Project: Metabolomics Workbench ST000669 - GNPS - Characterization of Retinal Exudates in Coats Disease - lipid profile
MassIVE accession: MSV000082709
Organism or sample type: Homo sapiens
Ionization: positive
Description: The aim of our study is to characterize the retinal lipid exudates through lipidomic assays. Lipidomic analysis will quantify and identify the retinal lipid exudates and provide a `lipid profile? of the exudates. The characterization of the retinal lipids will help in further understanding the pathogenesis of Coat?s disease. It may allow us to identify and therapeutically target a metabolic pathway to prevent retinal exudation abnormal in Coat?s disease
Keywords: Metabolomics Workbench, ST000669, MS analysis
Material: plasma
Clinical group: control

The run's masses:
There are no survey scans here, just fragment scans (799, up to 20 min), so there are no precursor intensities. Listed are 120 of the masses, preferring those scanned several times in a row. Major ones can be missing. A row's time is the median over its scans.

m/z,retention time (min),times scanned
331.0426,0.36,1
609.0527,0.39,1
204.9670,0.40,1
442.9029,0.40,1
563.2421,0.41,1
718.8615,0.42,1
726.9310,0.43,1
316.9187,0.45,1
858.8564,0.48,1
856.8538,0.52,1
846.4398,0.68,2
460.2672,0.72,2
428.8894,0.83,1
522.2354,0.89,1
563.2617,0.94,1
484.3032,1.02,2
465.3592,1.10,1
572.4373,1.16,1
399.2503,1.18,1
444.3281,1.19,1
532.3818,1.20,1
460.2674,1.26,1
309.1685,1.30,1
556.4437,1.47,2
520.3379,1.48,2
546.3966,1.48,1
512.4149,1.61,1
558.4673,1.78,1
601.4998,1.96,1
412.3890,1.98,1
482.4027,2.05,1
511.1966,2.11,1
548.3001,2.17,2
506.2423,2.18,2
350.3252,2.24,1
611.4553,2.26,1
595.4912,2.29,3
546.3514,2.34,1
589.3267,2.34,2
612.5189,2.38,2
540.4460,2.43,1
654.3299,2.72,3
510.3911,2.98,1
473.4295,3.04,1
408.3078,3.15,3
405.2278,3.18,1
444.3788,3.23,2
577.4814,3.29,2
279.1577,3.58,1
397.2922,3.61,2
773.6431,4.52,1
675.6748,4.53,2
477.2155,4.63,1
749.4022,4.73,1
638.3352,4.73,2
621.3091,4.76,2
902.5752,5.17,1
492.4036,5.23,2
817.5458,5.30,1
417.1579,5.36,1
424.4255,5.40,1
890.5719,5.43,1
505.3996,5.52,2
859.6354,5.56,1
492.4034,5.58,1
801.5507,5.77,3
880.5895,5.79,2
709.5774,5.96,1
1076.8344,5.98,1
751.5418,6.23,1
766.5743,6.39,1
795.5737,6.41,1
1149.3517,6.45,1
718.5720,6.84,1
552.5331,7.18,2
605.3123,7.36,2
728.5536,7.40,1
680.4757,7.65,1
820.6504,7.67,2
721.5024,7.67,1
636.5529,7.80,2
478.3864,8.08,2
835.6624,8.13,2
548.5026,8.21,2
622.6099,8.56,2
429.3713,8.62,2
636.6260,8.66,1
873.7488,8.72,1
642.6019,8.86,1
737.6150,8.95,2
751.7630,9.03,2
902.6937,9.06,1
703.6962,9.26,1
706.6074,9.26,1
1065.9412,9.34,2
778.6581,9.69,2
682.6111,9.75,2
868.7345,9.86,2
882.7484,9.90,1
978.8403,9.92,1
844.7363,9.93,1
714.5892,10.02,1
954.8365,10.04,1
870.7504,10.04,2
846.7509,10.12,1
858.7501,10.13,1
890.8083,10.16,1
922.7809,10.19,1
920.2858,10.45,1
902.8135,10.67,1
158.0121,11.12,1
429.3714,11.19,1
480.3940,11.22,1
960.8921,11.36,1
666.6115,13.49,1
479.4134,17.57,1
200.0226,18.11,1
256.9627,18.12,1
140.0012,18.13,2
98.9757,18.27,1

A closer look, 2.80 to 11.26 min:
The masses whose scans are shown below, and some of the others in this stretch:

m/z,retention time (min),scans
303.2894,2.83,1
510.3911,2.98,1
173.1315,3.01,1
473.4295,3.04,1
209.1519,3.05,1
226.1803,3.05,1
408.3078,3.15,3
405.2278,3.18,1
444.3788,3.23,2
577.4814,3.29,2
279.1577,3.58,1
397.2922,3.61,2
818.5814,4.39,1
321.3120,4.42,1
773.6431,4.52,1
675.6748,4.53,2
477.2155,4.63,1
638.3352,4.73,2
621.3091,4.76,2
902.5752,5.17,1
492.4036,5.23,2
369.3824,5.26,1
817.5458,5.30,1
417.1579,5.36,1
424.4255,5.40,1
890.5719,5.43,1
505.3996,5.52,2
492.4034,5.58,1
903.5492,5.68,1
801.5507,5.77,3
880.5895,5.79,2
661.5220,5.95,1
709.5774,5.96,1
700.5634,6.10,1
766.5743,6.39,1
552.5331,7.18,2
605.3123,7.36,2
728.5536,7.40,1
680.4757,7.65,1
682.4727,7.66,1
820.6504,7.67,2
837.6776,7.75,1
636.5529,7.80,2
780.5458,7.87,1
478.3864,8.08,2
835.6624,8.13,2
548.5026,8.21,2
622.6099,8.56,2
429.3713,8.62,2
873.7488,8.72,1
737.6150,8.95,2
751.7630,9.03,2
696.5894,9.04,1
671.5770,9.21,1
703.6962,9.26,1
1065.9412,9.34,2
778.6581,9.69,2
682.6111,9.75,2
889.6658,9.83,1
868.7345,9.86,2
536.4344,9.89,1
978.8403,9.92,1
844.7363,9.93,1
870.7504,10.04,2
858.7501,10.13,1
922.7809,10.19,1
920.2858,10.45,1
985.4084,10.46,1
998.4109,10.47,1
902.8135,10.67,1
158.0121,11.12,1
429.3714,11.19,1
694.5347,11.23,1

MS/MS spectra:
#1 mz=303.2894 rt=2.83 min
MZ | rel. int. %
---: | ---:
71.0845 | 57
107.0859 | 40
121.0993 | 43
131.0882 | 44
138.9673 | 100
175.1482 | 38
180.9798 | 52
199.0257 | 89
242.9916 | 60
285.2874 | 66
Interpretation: Fragments with one fitting formula: 71.0845 C5H11+.

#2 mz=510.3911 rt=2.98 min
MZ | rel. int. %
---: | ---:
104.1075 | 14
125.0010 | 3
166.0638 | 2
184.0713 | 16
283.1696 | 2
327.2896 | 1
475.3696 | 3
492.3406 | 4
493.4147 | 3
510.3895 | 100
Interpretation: The ion is C26H57NO6P+. A better scan would help confirm this.

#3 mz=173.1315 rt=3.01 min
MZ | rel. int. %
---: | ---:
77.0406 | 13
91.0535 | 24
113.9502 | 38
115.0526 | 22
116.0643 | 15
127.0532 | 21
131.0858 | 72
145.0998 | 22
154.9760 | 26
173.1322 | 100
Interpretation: The ion is C13H17+. Possibly formed in the source.

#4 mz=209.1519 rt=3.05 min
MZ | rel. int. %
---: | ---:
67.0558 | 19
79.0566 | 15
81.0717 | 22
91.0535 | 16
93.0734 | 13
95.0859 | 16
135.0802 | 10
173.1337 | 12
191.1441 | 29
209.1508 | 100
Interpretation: Fragments with one fitting formula: 91.0535 C7H7+. Often a marker: 91.0535 (benzyl or tropylium); isomers are possible.

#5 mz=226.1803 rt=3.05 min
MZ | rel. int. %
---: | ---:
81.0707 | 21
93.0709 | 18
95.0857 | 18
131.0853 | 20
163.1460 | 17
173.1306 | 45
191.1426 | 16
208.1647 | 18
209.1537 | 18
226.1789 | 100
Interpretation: C13H24NO2+; most likely C13H23NO2 as [M+H]+. No structure assigned.
Annotated peaks:
81.0707 C6H9+ (loss of C7H15NO2)
93.0709 C7H9+ (loss of C6H15NO2)
95.0857 C7H11+ (loss of C6H13NO2)
131.0853 C10H11+
191.1426 C13H19O+ (loss of H2O + NH3)
209.1537 C13H21O2+ (loss of NH3)
226.1789 precursor

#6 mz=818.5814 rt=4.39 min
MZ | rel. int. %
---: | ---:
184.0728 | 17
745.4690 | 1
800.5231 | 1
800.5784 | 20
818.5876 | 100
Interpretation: C44H85NO10P+; most likely C44H84NO10P as [M+H]+. No structure assigned. Likely class: Glycerophospholipids.
Annotated peaks:
184.0728 C5H15NO4P+
800.5784 C44H83NO9P+ (loss of H2O)
818.5876 precursor

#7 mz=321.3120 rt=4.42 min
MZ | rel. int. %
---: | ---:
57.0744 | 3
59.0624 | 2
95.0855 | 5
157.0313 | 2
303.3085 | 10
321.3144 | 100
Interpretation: Ion formula probably C22H41O+. Another ion of the same compound would help confirm this.

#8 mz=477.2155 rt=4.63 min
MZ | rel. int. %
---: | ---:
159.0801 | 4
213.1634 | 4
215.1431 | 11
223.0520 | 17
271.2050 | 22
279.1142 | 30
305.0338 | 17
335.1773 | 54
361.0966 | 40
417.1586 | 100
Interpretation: Formula candidates: C29H34O4P+ 0.71. The first would be C29H33O4P as [M+H]+. Under C29H34O4P+: assigned product ions: 417.1586 C26H26O3P+, 361.0966 C22H18O3P+, 305.0338 C18H10O3P+, 279.1142 C15H20O3P+, 271.2050 C19H27O+, 223.0520 C11H12O3P+, 215.1431 C15H19O+, 213.1634 C16H21+, 159.0801 C11H11O+.

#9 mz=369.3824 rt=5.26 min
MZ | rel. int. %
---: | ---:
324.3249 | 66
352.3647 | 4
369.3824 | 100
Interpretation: C23H49N2O+; most likely C23H48N2O as [M+H]+. No structure assigned.
Chance of each structure for C23H48N2O [M+H]+:
Stearamidopropyl dimethylamine, CCCCCCCCCCCCCCCCCC(=O)NCCCN(C)C (0.42)
N-[3-(dimethylamino)propyl]-16-methylheptadecanamide, CC(C)CCCCCCCCCCCCCCC(=O)NCCCN(C)C (0.26)
N-[1-(dimethylamino)propan-2-yl]octadecanamide, CCCCCCCCCCCCCCCCCC(=O)NC(C)CN(C)C (0.08)
none of these (0.24)
Annotated peaks:
324.3249 C21H42NO+ (loss of C2H7N)
369.3824 precursor

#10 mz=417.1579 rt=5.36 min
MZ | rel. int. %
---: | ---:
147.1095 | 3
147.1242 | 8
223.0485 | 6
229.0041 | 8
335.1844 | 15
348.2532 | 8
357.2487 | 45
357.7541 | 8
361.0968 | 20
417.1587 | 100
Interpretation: Losses from the precursor: C4H8 to 361.0968. Fragments with one fitting formula: 147.1242 C5H15N4O+.

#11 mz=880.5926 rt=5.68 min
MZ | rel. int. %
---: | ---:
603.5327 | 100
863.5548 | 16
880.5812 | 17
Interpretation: C45H87NO13P+; most likely C45H83O13P as [M+NH4]+. No structure assigned. Likely class: Glycerophospholipids.
Annotated peaks:
603.5327 C39H71O4+
880.5812 precursor

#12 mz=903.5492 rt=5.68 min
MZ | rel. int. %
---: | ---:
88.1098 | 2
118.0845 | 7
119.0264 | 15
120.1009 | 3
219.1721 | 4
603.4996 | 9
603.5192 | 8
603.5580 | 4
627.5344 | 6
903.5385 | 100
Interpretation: Fragments with one fitting formula: 120.1009 C5H14NO2+.

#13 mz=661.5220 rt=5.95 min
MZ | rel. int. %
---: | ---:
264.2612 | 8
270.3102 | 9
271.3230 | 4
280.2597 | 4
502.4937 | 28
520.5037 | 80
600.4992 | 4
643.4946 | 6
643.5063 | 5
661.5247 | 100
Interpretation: Tentatively the lipid PE-Cer 34:1;O2 (C36H73N2O6P, [M+H]+). A better scan would help confirm this.

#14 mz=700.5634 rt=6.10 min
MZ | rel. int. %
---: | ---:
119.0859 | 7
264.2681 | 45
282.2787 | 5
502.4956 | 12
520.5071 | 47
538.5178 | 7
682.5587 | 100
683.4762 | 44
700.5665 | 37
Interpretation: Fragments with one fitting formula: 119.0859 C9H11+. Formula candidates: C47H74NO3+ 0.21.

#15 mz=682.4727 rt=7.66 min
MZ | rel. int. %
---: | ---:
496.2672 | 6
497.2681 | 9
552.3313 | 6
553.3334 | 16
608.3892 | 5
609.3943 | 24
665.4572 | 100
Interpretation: Ion formula probably C42H67NO4P+. The selected precursor is its M+2 isotope peak.

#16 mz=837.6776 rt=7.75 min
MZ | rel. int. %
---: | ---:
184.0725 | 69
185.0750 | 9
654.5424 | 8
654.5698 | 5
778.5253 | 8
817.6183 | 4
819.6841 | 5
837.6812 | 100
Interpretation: Tentatively the lipid SM 44:4;O2 (C49H93N2O6P, [M+H]+).
Annotated peaks:
184.0725 C5H15NO4P+
837.6812 precursor

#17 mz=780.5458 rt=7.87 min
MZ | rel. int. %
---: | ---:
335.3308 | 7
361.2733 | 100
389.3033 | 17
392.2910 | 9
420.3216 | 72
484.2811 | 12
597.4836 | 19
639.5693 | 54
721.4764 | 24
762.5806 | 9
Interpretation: Ion formula probably C44H79NO8P+. Likely class: Glycerophospholipids.
Chance of each structure for C44H78NO8P [M+H]+:
CCCCCC=CCC=CCC=CCC=CCCCC(=O)OC(COC=CCCCCCCCCC(C)C)COP(=O)(O)OCCNC(=O)CCCCC (0.10)
none of these (0.90)
Annotated peaks:
335.3308 C23H43O+
361.2733 C23H37O3+
389.3033 C25H41O3+
392.2910 C20H43NO4P+
420.3216 C22H47NO4P+
484.2811 C25H43NO6P+
639.5693 C43H75O3+ (loss of CH4NO5P)
721.4764 C41H70O8P+ (loss of C3H9N)

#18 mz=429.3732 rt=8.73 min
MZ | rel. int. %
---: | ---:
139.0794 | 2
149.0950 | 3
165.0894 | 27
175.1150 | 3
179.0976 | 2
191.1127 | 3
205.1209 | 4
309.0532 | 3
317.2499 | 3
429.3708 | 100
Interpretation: Ion formula probably C29H49O2+. A better scan would help confirm this.

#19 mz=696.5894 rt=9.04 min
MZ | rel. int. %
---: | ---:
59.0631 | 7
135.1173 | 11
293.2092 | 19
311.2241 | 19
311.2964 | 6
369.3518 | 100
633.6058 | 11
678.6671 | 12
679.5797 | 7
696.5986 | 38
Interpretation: Ion formula probably C45H78NO4+. This spectrum alone may not be enough to confirm it.
Annotated peaks:
135.1173 C10H15+
293.2092 C18H29O3+
311.2241 C21H29NO+•
369.3518 C27H45+
696.5986 precursor

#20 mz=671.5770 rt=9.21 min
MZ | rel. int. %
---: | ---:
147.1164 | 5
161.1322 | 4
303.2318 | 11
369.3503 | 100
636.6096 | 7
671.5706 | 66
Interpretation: Likely the lipid CE 20:5 (C47H74O2, [M+H]+).
Annotated peaks:
147.1164 C11H15+
161.1322 C12H17+
303.2318 C20H31O2+
369.3503 C27H45+
671.5706 precursor

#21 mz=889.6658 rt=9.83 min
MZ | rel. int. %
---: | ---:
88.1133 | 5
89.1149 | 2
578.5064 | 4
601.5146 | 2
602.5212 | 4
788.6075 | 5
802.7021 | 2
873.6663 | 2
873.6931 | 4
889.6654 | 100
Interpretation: The ion is C55H94KO6+. Another ion of the same compound would help confirm this.

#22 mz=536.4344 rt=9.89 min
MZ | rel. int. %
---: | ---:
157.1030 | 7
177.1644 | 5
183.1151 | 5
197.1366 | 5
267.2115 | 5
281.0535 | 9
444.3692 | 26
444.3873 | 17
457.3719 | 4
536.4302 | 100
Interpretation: Unknown.

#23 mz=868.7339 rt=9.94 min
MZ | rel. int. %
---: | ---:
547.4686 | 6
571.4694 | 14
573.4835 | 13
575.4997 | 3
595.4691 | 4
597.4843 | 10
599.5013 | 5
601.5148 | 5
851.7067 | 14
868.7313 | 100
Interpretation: triacylglycerol; TG 52:6; C55H94O6; [M+NH4]+.
Annotated peaks:
547.4686 C35H63O4+
571.4694 C37H63O4+
573.4835 C37H65O4+
575.4997 C37H67O4+
595.4691 C39H63O4+
597.4843 C39H65O4+
599.5013 C39H67O4+
601.5148 C39H69O4+
851.7067 C55H95O6+ (loss of NH3)
868.7313 precursor

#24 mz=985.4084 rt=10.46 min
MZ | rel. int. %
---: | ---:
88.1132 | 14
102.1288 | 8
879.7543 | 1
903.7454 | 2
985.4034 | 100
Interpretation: Fragments with one fitting formula: 102.1288 C6H16N+, 88.1132 C5H14N+.

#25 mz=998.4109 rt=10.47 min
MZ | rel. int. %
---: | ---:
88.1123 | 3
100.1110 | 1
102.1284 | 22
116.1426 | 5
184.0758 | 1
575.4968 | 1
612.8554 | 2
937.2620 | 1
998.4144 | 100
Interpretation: Fragments with one fitting formula: 116.1426 C7H18N+, 102.1284 C6H16N+, 88.1123 C5H14N+.

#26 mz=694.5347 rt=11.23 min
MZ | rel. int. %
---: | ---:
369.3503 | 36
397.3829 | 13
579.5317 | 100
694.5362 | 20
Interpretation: Ion formula probably C37H77NO8P+. Another ion of the same compound would help confirm this.

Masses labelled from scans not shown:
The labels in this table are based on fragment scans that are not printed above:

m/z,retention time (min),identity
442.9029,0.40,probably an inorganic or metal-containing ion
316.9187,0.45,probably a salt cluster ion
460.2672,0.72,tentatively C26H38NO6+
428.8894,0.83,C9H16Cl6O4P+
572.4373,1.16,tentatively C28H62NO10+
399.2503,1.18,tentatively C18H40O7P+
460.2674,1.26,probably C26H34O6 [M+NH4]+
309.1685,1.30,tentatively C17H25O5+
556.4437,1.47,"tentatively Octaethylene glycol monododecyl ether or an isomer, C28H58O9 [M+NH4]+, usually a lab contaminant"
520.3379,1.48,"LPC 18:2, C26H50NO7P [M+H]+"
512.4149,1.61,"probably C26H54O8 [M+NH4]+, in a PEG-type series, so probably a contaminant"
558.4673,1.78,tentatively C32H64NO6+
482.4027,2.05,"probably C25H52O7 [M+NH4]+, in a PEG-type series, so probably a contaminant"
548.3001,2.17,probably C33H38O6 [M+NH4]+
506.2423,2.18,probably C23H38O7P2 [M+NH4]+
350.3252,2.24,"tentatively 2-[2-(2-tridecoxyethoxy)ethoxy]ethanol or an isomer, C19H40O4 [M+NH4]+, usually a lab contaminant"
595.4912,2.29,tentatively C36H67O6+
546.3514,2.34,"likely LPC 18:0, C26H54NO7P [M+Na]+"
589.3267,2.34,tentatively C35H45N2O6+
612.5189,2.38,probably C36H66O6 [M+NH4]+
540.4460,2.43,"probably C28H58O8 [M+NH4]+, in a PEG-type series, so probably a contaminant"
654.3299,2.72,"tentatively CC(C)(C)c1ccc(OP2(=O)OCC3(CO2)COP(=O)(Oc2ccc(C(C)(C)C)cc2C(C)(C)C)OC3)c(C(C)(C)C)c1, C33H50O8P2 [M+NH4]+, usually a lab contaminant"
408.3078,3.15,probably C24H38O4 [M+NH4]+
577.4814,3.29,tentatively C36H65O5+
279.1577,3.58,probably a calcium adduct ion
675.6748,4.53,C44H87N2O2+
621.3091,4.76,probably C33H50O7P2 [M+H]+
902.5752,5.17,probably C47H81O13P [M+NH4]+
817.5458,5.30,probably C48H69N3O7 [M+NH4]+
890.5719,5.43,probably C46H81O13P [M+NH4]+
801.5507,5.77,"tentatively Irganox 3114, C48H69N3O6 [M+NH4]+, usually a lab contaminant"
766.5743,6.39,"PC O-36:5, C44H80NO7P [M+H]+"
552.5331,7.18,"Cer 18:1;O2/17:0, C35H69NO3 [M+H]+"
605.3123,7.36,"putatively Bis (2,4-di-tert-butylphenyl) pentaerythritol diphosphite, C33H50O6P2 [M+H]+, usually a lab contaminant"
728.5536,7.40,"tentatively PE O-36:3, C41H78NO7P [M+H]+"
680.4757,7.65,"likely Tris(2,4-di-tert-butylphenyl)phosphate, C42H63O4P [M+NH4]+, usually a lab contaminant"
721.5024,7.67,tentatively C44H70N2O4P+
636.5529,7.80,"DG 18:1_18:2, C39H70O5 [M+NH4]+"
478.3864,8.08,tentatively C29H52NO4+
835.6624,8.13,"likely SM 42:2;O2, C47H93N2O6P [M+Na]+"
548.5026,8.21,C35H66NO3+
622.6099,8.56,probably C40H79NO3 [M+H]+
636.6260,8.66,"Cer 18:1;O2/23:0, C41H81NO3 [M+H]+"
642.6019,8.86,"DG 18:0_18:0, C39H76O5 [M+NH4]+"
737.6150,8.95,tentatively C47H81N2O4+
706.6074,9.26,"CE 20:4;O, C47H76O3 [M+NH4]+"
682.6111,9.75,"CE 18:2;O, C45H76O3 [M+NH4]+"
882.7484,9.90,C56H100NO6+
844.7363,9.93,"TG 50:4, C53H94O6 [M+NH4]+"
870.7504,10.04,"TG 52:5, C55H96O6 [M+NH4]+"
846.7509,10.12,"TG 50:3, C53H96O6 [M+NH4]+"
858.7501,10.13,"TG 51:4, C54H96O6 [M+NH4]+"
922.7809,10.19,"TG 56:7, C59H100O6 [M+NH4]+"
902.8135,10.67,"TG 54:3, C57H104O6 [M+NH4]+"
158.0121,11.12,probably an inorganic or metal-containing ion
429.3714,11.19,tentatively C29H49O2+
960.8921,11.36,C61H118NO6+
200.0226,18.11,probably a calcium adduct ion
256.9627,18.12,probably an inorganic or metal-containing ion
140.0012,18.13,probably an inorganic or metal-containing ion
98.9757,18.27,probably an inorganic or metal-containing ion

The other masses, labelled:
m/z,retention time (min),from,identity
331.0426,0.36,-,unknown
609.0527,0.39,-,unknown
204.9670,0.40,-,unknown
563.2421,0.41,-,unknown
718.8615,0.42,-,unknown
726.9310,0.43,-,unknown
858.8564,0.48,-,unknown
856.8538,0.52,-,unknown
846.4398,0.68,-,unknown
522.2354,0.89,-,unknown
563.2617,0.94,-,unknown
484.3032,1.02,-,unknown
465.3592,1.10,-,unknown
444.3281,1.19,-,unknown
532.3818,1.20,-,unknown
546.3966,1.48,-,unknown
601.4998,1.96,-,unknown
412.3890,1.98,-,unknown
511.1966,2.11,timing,probably [M+Na]+ of the molecule that gives 506.2423 (C23H38O7P2)
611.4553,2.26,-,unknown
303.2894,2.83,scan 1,unknown
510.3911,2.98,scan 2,probably C26H57NO6P+
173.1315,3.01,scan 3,probably C13H17+
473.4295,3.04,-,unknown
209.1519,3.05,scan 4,unknown
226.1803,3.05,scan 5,probably C13H23NO2 [M+H]+
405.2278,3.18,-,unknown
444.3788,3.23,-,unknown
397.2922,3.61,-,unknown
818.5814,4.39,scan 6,probably C44H84NO10P [M+H]+
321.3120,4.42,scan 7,tentatively C22H41O+
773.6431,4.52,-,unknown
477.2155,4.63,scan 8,unknown
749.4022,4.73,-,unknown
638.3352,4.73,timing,probably [M+NH4]+ of the molecule that gives 621.3091 (C33H50O7P2)
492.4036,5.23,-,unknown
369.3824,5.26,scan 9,probably C23H48N2O [M+H]+
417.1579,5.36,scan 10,unknown
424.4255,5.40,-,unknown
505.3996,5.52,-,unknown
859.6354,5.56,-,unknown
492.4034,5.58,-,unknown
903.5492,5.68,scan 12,unknown
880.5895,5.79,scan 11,probably C45H83O13P [M+NH4]+
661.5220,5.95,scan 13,"tentatively PE-Cer 34:1;O2, C36H73N2O6P [M+H]+"
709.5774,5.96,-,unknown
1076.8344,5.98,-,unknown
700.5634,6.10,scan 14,unknown
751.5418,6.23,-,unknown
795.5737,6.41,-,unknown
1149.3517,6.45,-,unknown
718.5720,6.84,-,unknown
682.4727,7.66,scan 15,perhaps an isotope peak of C42H67NO4P+
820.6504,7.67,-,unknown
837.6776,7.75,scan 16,"tentatively SM 44:4;O2, C49H93N2O6P [M+H]+"
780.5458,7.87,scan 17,tentatively C44H79NO8P+
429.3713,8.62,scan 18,tentatively C29H49O2+
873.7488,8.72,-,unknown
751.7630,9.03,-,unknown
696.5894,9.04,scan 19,tentatively C45H78NO4+
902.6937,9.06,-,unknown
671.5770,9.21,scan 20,"likely CE 20:5, C47H74O2 [M+H]+"
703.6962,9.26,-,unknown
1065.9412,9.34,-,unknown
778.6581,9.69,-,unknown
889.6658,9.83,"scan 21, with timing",probably [M+K]+ of the molecule that gives 868.7345 (TG 52:6)
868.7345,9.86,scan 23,"TG 52:6, C55H94O6 [M+NH4]+"
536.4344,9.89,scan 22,unknown
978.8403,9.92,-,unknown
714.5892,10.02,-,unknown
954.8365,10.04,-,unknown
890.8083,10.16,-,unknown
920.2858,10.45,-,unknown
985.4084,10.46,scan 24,unknown
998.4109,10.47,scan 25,unknown
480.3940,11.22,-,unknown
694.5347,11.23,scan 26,tentatively C37H77NO8P+
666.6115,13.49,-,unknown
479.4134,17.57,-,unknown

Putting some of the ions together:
- At 2.18 min, 2 masses probably come from one molecule, C23H38O7P2: 506.2423 [M+NH4]+ and 511.1966 [M+Na]+.
- At 4.76 min, 2 masses probably come from one molecule, C33H50O7P2: 621.3091 [M+H]+ and 638.3352 [M+NH4]+.
- At 9.86 min, 2 masses probably come from one molecule, TG 52:6 (C55H94O6): 868.7345 [M+NH4]+ and 889.6658 [M+K]+.